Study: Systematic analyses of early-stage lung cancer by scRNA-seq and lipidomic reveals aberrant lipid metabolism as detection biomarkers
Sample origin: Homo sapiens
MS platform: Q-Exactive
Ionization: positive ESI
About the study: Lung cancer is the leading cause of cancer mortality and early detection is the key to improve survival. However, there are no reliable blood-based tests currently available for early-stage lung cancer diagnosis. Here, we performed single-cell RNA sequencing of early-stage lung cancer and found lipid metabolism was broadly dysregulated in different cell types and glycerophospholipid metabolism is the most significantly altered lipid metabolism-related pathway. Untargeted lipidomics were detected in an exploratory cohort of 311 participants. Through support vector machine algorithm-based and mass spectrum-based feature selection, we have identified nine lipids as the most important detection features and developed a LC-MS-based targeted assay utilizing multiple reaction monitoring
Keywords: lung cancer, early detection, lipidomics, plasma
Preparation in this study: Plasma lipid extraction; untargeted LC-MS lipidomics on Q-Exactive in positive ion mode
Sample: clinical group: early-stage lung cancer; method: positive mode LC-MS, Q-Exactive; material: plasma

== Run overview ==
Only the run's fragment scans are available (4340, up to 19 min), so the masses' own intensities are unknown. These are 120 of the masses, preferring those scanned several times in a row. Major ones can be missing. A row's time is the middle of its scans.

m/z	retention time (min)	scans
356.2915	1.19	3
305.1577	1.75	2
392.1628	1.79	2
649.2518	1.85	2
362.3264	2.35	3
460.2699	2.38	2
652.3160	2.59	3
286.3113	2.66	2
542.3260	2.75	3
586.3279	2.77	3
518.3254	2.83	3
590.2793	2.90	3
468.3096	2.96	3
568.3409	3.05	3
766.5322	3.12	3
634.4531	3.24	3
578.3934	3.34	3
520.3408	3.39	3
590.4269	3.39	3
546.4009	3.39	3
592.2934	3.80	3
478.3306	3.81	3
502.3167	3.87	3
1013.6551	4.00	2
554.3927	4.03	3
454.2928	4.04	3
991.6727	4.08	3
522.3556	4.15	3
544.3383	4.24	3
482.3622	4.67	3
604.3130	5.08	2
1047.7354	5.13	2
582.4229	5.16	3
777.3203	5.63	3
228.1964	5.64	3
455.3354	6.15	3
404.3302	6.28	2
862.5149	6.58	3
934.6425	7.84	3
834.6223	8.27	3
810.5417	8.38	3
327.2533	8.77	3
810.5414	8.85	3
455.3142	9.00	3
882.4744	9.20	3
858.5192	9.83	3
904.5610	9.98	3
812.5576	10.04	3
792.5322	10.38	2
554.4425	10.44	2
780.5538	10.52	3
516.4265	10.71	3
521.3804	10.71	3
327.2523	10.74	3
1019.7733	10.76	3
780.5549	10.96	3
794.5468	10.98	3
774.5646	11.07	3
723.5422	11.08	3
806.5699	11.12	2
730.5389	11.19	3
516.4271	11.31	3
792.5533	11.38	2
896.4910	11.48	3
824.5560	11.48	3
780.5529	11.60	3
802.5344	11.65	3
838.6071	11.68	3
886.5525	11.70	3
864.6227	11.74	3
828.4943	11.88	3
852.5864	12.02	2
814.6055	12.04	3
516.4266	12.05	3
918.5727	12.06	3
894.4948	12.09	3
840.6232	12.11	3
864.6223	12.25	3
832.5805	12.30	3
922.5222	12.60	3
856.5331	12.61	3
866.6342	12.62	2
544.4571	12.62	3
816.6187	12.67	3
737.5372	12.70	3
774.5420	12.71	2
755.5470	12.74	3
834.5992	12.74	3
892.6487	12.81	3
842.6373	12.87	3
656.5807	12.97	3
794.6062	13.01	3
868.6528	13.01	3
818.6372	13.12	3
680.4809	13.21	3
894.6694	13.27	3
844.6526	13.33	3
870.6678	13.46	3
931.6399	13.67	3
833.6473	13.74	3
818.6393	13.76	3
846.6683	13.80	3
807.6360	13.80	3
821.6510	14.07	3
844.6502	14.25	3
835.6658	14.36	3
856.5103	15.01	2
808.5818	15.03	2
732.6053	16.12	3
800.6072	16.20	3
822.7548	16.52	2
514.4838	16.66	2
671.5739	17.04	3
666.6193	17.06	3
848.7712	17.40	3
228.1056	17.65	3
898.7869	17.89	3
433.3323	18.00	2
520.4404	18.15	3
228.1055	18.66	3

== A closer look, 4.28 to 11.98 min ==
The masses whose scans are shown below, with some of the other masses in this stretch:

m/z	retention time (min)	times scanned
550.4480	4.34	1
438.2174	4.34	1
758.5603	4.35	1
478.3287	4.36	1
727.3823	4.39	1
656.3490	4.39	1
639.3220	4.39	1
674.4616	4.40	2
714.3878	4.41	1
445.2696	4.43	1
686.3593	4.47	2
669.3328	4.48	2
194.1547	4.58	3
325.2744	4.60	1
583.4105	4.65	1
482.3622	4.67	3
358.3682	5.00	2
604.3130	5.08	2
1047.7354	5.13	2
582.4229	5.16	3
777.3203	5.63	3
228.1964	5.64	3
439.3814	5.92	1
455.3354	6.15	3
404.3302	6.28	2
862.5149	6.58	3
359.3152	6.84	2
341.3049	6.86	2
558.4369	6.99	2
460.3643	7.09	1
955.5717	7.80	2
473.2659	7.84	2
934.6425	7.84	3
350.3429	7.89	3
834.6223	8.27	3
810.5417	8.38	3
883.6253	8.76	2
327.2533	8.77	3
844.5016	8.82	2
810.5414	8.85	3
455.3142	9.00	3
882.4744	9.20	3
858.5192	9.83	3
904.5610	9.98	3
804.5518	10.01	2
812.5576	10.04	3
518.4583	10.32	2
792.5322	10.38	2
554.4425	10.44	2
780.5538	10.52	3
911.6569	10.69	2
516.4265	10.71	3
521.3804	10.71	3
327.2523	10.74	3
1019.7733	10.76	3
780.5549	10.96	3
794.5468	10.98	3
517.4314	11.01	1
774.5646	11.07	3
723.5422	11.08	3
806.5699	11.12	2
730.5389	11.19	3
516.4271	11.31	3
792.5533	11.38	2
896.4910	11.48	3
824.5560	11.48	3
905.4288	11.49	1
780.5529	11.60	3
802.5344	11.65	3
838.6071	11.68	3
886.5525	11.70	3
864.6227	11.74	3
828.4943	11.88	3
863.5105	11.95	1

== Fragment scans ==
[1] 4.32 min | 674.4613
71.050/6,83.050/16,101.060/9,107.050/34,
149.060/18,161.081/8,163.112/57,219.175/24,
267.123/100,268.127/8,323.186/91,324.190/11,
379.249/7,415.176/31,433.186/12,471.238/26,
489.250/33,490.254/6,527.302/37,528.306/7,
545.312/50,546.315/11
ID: Likely CC(C)(C)c1cc(CCC(=O)OCC(CO)(CO)COC(=O)CCc2cc(C(C)(C)C)c(O)c(C(C)(C)C)c2)cc(C(C)(C)C)c1O (C39H60O8, [M+NH4]+).
Structure candidates for C39H60O8 [M+NH4]+, most likely first: CC(C)(C)c1cc(CCC(=O)OCC(CO)(CO)COC(=O)CCc2cc(C(C)(C)C)c(O)c(C(C)(C)C)c2)cc(C(C)(C)C)c1O, p=0.76; something else, p=0.24
Fragment ions: 71.050 C4H7O+; 83.050 C5H7O+; 101.060 C5H9O2+; 107.050 C7H7O+ hydroxybenzyl; 149.060 C9H9O2+; 161.081 C7H13O4+; 163.112 C11H15O+; 219.175 C15H23O+ (piece *Cc1cc(C(C)(C)C)c(O)c(C(C)(C)C)c1); 267.123 C14H19O5+; 323.186 C18H27O5+; 379.249 C22H35O5+; 433.186 C23H29O8+; 489.250 C27H37O8+ (loss of C12H27N); 545.312 C31H45O8+ (loss of C8H19N)

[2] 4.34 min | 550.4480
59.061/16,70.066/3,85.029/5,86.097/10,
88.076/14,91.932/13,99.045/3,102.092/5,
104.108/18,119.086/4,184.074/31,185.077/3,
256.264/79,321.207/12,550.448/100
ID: By mass alone: 104.108 C5H14NO+, 102.092 C5H12NO+, 88.076 C4H10NO+, 86.097 C5H12N+, 85.029 C4H5O2+, 59.061 C2H7N2+.

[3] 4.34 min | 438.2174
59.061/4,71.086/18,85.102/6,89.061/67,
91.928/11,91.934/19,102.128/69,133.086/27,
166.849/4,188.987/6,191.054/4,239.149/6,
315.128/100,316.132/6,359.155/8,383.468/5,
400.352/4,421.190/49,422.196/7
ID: The ion is C21H38Cl2NO4+.
Fragment ions: 71.086 C5H11+; 85.102 C6H13+; 188.987 C8H7Cl2O+; 359.155 C19H29Cl2O2+; 421.190 C21H35Cl2O4+ (loss of NH3)

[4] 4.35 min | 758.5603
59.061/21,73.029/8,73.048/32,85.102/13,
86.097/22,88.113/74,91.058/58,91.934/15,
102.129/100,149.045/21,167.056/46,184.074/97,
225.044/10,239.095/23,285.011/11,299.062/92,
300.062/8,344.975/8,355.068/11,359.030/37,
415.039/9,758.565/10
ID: By mass alone: 102.129 C6H16N+, 88.113 C5H14N+, 86.097 C5H12N+, 85.102 C6H13+, 73.029 C3H5O2+, 59.061 C2H7N2+.

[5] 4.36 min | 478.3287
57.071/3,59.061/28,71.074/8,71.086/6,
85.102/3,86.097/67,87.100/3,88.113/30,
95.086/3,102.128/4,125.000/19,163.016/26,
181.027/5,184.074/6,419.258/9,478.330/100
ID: Probably LPC 16:0, C24H50NO7P, as [M+H-H2O]+.
Fragment ions: 57.071 C4H9+; 71.086 C5H11+; 85.102 C6H13+; 86.097 C5H12N+; 88.113 C5H14N+; 95.086 C7H11+; 102.128 C6H16N+; 125.000 C2H6O4P+; 163.016 C5H8O4P+; 181.027 C5H10O5P+; 184.074 C5H15NO4P+; 419.258 C21H40O6P+ (loss of C3H9N); 478.330 C24H49NO6P+ precursor

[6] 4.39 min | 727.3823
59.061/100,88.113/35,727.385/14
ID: Best ion formula, uncertain: C36H61N2O9P2+. This ion alone may not settle the call.
Fragment ions: 59.061 C2H7N2+; 88.113 C5H14N+; 727.385 C36H61N2O9P2+ precursor

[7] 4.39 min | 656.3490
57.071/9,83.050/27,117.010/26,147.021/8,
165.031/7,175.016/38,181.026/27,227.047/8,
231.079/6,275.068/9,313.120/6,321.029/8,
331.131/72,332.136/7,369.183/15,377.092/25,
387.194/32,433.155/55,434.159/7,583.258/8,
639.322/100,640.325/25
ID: Precursor loses NH3 to 639.322. By mass alone: 57.071 C4H9+.

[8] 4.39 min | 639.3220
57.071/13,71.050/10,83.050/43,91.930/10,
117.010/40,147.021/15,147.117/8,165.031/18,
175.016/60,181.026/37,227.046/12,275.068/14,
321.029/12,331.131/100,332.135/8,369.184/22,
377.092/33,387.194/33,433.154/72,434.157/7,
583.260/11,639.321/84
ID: Precursor loses C4H8 to 583.260. By mass alone: 147.117 C11H15+, 83.050 C5H7O+, 71.050 C4H7O+, 57.071 C4H9+.

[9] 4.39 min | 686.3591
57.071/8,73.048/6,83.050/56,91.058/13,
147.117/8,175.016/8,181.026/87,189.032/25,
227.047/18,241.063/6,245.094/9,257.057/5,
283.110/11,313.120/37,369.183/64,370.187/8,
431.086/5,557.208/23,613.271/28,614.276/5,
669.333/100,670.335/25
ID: Ion C34H58NO9P2+, likely [M+NH4]+ of C34H54O9P2; structure open.
Fragment ions: 57.071 C4H9+; 83.050 C5H7O+; 147.117 C11H15+; 175.016 C6H8O4P+; 181.026 C5H10O5P+; 189.032 C7H10O4P+; 227.047 C10H12O4P+; 241.063 C11H14O4P+; 245.094 C11H18O4P+; 257.057 C11H14O5P+; 283.110 C14H20O4P+; 313.120 C15H22O5P+; 369.183 C19H30O5P+; 557.208 C26H39O9P2+ (loss of C8H19N); 613.271 C30H47O9P2+ (loss of C4H11N); 669.333 C34H55O9P2+ (loss of NH3)

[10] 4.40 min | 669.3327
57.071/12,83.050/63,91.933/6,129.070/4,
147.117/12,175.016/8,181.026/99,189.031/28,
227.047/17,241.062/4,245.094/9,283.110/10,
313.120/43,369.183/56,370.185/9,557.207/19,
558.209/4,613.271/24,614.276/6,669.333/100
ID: Elutes with scan 9, and the two masses fit one molecule, C34H54O9P2, as [M+NH4]+ there and [M+H]+ here. That would make the ion C34H55O9P2+.
Structure candidates for C34H54O9P2 [M+H]+, most likely first: COP(=O)(OCC1(CO)COP(=O)(Oc2ccc(C(C)(C)C)cc2C(C)(C)C)OC1)Oc1ccc(C(C)(C)C)cc1C(C)(C)C (in silico), p=0.19; something else, p=0.81
Fragment ions: 57.071 C4H9+; 83.050 C5H7O+; 129.070 C10H9+; 147.117 C11H15+; 175.016 C6H8O4P+; 181.026 C5H10O5P+; 189.031 C7H10O4P+; 227.047 C10H12O4P+; 241.062 C11H14O4P+; 245.094 C11H18O4P+; 283.110 C14H20O4P+; 313.120 C15H22O5P+; 369.183 C19H30O5P+; 557.207 C26H39O9P2+ (loss of C8H16); 613.271 C30H47O9P2+ (loss of C4H8); 669.333 C34H55O9P2+ precursor

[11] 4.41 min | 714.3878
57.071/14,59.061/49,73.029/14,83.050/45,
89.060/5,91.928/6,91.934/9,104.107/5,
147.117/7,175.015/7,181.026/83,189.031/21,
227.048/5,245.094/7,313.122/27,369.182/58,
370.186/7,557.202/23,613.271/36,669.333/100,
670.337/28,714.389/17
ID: Precursor loses C2H7N to 669.333. By mass alone: 147.117 C11H15+, 83.050 C5H7O+, 73.029 C3H5O2+, 59.061 C2H7N2+, 57.071 C4H9+.

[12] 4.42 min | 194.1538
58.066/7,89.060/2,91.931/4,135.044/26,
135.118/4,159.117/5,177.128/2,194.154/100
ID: Ion C12H20NO+, likely [M+H]+ of C12H19NO; structure open.

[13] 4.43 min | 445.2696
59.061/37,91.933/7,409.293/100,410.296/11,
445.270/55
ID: Precursor loses HCl to 409.293. By mass alone: 59.061 C2H7N2+.

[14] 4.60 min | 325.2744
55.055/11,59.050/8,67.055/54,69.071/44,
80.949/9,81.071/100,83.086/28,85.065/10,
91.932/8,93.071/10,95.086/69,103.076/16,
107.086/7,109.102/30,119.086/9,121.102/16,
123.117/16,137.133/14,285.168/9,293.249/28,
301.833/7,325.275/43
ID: The ion is C20H37O3+. A better scan would help confirm this.
Fragment ions: 55.055 C4H7+; 59.050 C3H7O+; 67.055 C5H7+; 69.071 C5H9+; 81.071 C6H9+; 83.086 C6H11+; 85.065 C5H9O+; 93.071 C7H9+; 95.086 C7H11+; 103.076 C5H11O2+; 107.086 C8H11+; 109.102 C8H13+; 119.086 C9H11+; 121.102 C9H13+; 123.117 C9H15+; 137.133 C10H17+ (loss of C10H20O3); 293.249 C19H33O2+ (loss of CH4O); 325.275 C20H37O3+ precursor

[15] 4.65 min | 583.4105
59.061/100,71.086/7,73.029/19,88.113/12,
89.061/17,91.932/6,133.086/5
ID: By mass alone: 89.061 C4H9O2+, 88.113 C5H14N+, 73.029 C3H5O2+, 71.086 C5H11+, 59.061 C2H7N2+. Formula candidates: C35H55N2O5+, score 0.23.

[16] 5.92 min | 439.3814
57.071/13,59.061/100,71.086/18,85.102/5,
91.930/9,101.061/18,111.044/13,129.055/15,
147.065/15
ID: By mass alone: 101.061 C5H9O2+, 71.086 C5H11+, 59.061 C2H7N2+, 57.071 C4H9+.

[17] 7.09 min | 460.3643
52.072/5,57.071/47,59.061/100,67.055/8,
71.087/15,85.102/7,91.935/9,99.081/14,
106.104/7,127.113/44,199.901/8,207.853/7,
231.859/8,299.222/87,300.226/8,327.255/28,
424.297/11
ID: The ion is C25H50NO6+.
Fragment ions: 57.071 C4H9+; 67.055 C5H7+; 71.087 C5H11+; 85.102 C6H13+; 99.081 C6H11O+; 127.113 C8H15O+; 299.222 C17H31O4+ (loss of C8H19NO2); 327.255 C19H35O4+ (loss of C6H15NO2)

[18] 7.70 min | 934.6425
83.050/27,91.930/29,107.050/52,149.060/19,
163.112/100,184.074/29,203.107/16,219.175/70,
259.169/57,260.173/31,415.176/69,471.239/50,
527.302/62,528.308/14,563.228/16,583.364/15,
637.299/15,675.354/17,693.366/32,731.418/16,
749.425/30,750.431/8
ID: Likely CC(C)(C)c1cc(CCC(=O)OCC(CO)(COC(=O)CCc2cc(C(C)(C)C)c(O)c(C(C)(C)C)c2)COC(=O)CCc2cc(C(C)(C)C)c(O)c(C(C)(C)C)c2)cc(C(C)(C)C)c1O (C56H84O10, [M+NH4]+). A better scan would help confirm this.
Structure candidates for C56H84O10 [M+NH4]+, most likely first: CC(C)(C)c1cc(CCC(=O)OCC(CO)(COC(=O)CCc2cc(C(C)(C)C)c(O)c(C(C)(C)C)c2)COC(=O)CCc2cc(C(C)(C)C)c(O)c(C(C)(C)C)c2)cc(C(C)(C)C)c1O, p=0.70; something else, p=0.30
Fragment ions: 83.050 C5H7O+; 107.050 C7H7O+ hydroxybenzyl; 149.060 C9H9O2+; 163.112 C11H15O+; 203.107 C13H15O2+; 219.175 C15H23O+ (piece *Cc1cc(C(C)(C)C)c(O)c(C(C)(C)C)c1); 259.169 C17H23O2+; 415.176 C23H27O7+; 471.239 C27H35O7+; 527.302 C31H43O7+; 583.364 C35H51O7+; 637.299 C36H45O10+; 693.366 C40H53O10+; 749.425 C44H61O10+ (loss of C12H27N)

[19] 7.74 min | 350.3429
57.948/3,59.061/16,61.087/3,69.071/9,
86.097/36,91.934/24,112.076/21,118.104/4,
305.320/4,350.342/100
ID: Ion C23H44NO+, likely [M+H]+ of C23H43NO; structure open.
Fragment ions: 69.071 C5H9+; 86.097 C5H12N+; 112.076 C6H10NO+; 305.320 C22H41+ (loss of CH3NO); 350.342 C23H44NO+ precursor

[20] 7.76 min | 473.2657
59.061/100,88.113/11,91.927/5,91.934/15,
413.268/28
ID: By mass alone: 88.113 C5H14N+, 59.061 C2H7N2+. Formula candidates: C26H37N2O6+, score 0.16.

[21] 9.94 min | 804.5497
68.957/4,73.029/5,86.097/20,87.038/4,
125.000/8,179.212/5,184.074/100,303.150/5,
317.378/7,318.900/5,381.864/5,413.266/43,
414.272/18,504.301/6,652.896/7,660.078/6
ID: Ion C46H79NO8P+, likely [M+H]+ of C46H78NO8P; structure open. Likely class: Glycerophospholipids. A better scan would help confirm this.
Fragment ions: 73.029 C3H5O2+; 86.097 C5H12N+; 125.000 C2H6O4P+; 184.074 C5H15NO4P+; 413.266 C19H42O7P+

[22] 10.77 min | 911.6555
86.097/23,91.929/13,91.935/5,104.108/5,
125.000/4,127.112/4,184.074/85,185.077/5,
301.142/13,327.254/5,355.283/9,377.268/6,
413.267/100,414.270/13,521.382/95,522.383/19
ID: By mass alone: 104.108 C5H14NO+, 86.097 C5H12N+.

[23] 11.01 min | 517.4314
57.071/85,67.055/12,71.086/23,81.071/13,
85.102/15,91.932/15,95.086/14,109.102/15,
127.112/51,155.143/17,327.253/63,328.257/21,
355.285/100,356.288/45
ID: Best ion formula, uncertain: C29H58NO6+.

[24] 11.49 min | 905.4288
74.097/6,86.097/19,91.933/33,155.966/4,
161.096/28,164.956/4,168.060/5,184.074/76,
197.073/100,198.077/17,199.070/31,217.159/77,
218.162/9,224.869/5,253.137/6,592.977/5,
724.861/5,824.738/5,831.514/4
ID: By mass alone: 86.097 C5H12N+, 74.097 C4H12N+.

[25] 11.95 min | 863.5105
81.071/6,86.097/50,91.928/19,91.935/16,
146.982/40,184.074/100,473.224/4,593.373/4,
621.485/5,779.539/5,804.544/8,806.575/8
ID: By mass alone: 86.097 C5H12N+, 81.071 C6H9+.

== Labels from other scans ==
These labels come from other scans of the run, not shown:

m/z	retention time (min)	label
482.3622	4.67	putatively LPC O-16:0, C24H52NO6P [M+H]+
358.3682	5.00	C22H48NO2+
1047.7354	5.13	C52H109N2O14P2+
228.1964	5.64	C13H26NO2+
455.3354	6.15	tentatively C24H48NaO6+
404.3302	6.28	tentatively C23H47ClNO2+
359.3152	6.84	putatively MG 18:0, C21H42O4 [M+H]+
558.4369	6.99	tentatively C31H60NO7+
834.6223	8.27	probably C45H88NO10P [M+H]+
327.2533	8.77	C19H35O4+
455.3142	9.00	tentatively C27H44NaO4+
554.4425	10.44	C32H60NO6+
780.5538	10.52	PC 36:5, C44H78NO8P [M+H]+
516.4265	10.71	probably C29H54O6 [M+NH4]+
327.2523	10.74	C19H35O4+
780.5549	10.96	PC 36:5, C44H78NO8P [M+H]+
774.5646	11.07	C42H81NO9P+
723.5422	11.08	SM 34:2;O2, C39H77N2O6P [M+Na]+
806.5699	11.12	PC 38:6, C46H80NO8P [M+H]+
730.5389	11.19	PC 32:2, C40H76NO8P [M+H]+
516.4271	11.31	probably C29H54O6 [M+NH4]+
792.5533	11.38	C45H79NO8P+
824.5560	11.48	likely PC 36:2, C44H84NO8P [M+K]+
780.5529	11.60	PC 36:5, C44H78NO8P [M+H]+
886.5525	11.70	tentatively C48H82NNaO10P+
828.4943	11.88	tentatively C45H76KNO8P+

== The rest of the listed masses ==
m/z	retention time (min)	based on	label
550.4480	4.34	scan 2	unknown
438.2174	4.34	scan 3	C21H38Cl2NO4+
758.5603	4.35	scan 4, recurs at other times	unknown (perhaps background, or a peak's tail)
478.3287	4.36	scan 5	likely LPC 16:0, C24H50NO7P [M+H-H2O]+
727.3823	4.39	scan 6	tentatively C36H61N2O9P2+
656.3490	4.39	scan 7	unknown
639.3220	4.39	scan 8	unknown
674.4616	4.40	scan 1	likely CC(C)(C)c1cc(CCC(=O)OCC(CO)(CO)COC(=O)CCc2cc(C(C)(C)C)c(O)c(C(C)(C)C)c2)cc(C(C)(C)C)c1O, C39H60O8 [M+NH4]+, usually a lab contaminant
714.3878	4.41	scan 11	unknown
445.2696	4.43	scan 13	unknown
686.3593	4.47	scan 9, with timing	probably [M+NH4]+ of the molecule that gives 669.3328 (C34H54O9P2)
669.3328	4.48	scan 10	probably C34H54O9P2 [M+H]+
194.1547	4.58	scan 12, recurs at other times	probably C12H19NO [M+H]+ (perhaps background, or a peak's tail)
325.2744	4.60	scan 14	probably C20H37O3+
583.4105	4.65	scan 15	unknown
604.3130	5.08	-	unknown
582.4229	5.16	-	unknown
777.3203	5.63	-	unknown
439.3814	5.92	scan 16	unknown
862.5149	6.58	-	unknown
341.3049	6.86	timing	probably [M+H-H2O]+ of the molecule that gives 359.3152 (putatively MG 18:0)
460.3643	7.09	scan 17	C25H50NO6+
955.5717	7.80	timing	probably [M+K]+ of the molecule that gives 934.6425 (C56H84O10), usually a lab contaminant
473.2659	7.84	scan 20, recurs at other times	unknown (perhaps background, or a peak's tail)
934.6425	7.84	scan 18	likely CC(C)(C)c1cc(CCC(=O)OCC(CO)(COC(=O)CCc2cc(C(C)(C)C)c(O)c(C(C)(C)C)c2)COC(=O)CCc2cc(C(C)(C)C)c(O)c(C(C)(C)C)c2)cc(C(C)(C)C)c1O, C56H84O10 [M+NH4]+, usually a lab contaminant
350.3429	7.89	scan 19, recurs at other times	probably C23H43NO [M+H]+ (perhaps background, or a peak's tail)
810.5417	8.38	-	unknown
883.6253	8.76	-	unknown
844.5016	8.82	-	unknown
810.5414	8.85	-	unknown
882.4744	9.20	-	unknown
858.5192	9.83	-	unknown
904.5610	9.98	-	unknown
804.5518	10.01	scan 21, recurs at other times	probably C46H78NO8P [M+H]+ (perhaps background, or a peak's tail)
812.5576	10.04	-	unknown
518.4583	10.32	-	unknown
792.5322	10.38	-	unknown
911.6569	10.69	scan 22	unknown
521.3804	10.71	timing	probably [M+Na]+ of the molecule that gives 516.4265 (C29H54O6)
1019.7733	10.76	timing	probably [2M+Na]+ of the molecule that gives 516.4265 (C29H54O6)
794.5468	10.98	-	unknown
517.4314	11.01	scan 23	perhaps an isotope peak of C29H58NO6+
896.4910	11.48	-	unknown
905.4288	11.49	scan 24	unknown
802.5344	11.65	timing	probably [M+Na]+ of the molecule that gives 780.5529 (PC 36:5)
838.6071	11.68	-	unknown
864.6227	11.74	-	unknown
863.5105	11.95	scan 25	unknown

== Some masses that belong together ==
- At 4.48 min, 2 masses probably come from one molecule, C34H54O9P2: 669.3328 [M+H]+ and 686.3593 [M+NH4]+.
- At 6.84 min, 2 masses probably come from one molecule, putatively MG 18:0 (C21H42O4): 359.3152 [M+H]+ and 341.3049 [M+H-H2O]+.
- At 7.84 min, 2 masses probably come from one molecule, likely CC(C)(C)c1cc(CCC(=O)OCC(CO)(COC(=O)CCc2cc(C(C)(C)C)c(O)c(C(C)(C)C)c2)COC(=O)CCc2cc(C(C)(C)C)c(O)c(C(C)(C)C)c2)cc(C(C)(C)C)c1O (C56H84O10), usually a lab contaminant: 934.6425 [M+NH4]+ and 955.5717 [M+K]+.
- At 10.71 min, 3 masses probably come from one molecule, C29H54O6: 516.4265 [M+NH4]+, 521.3804 [M+Na]+ and 1019.7733 [2M+Na]+.
- At 11.60 min, 2 masses probably come from one molecule, PC 36:5 (C44H78NO8P): 780.5529 [M+H]+ and 802.5344 [M+Na]+.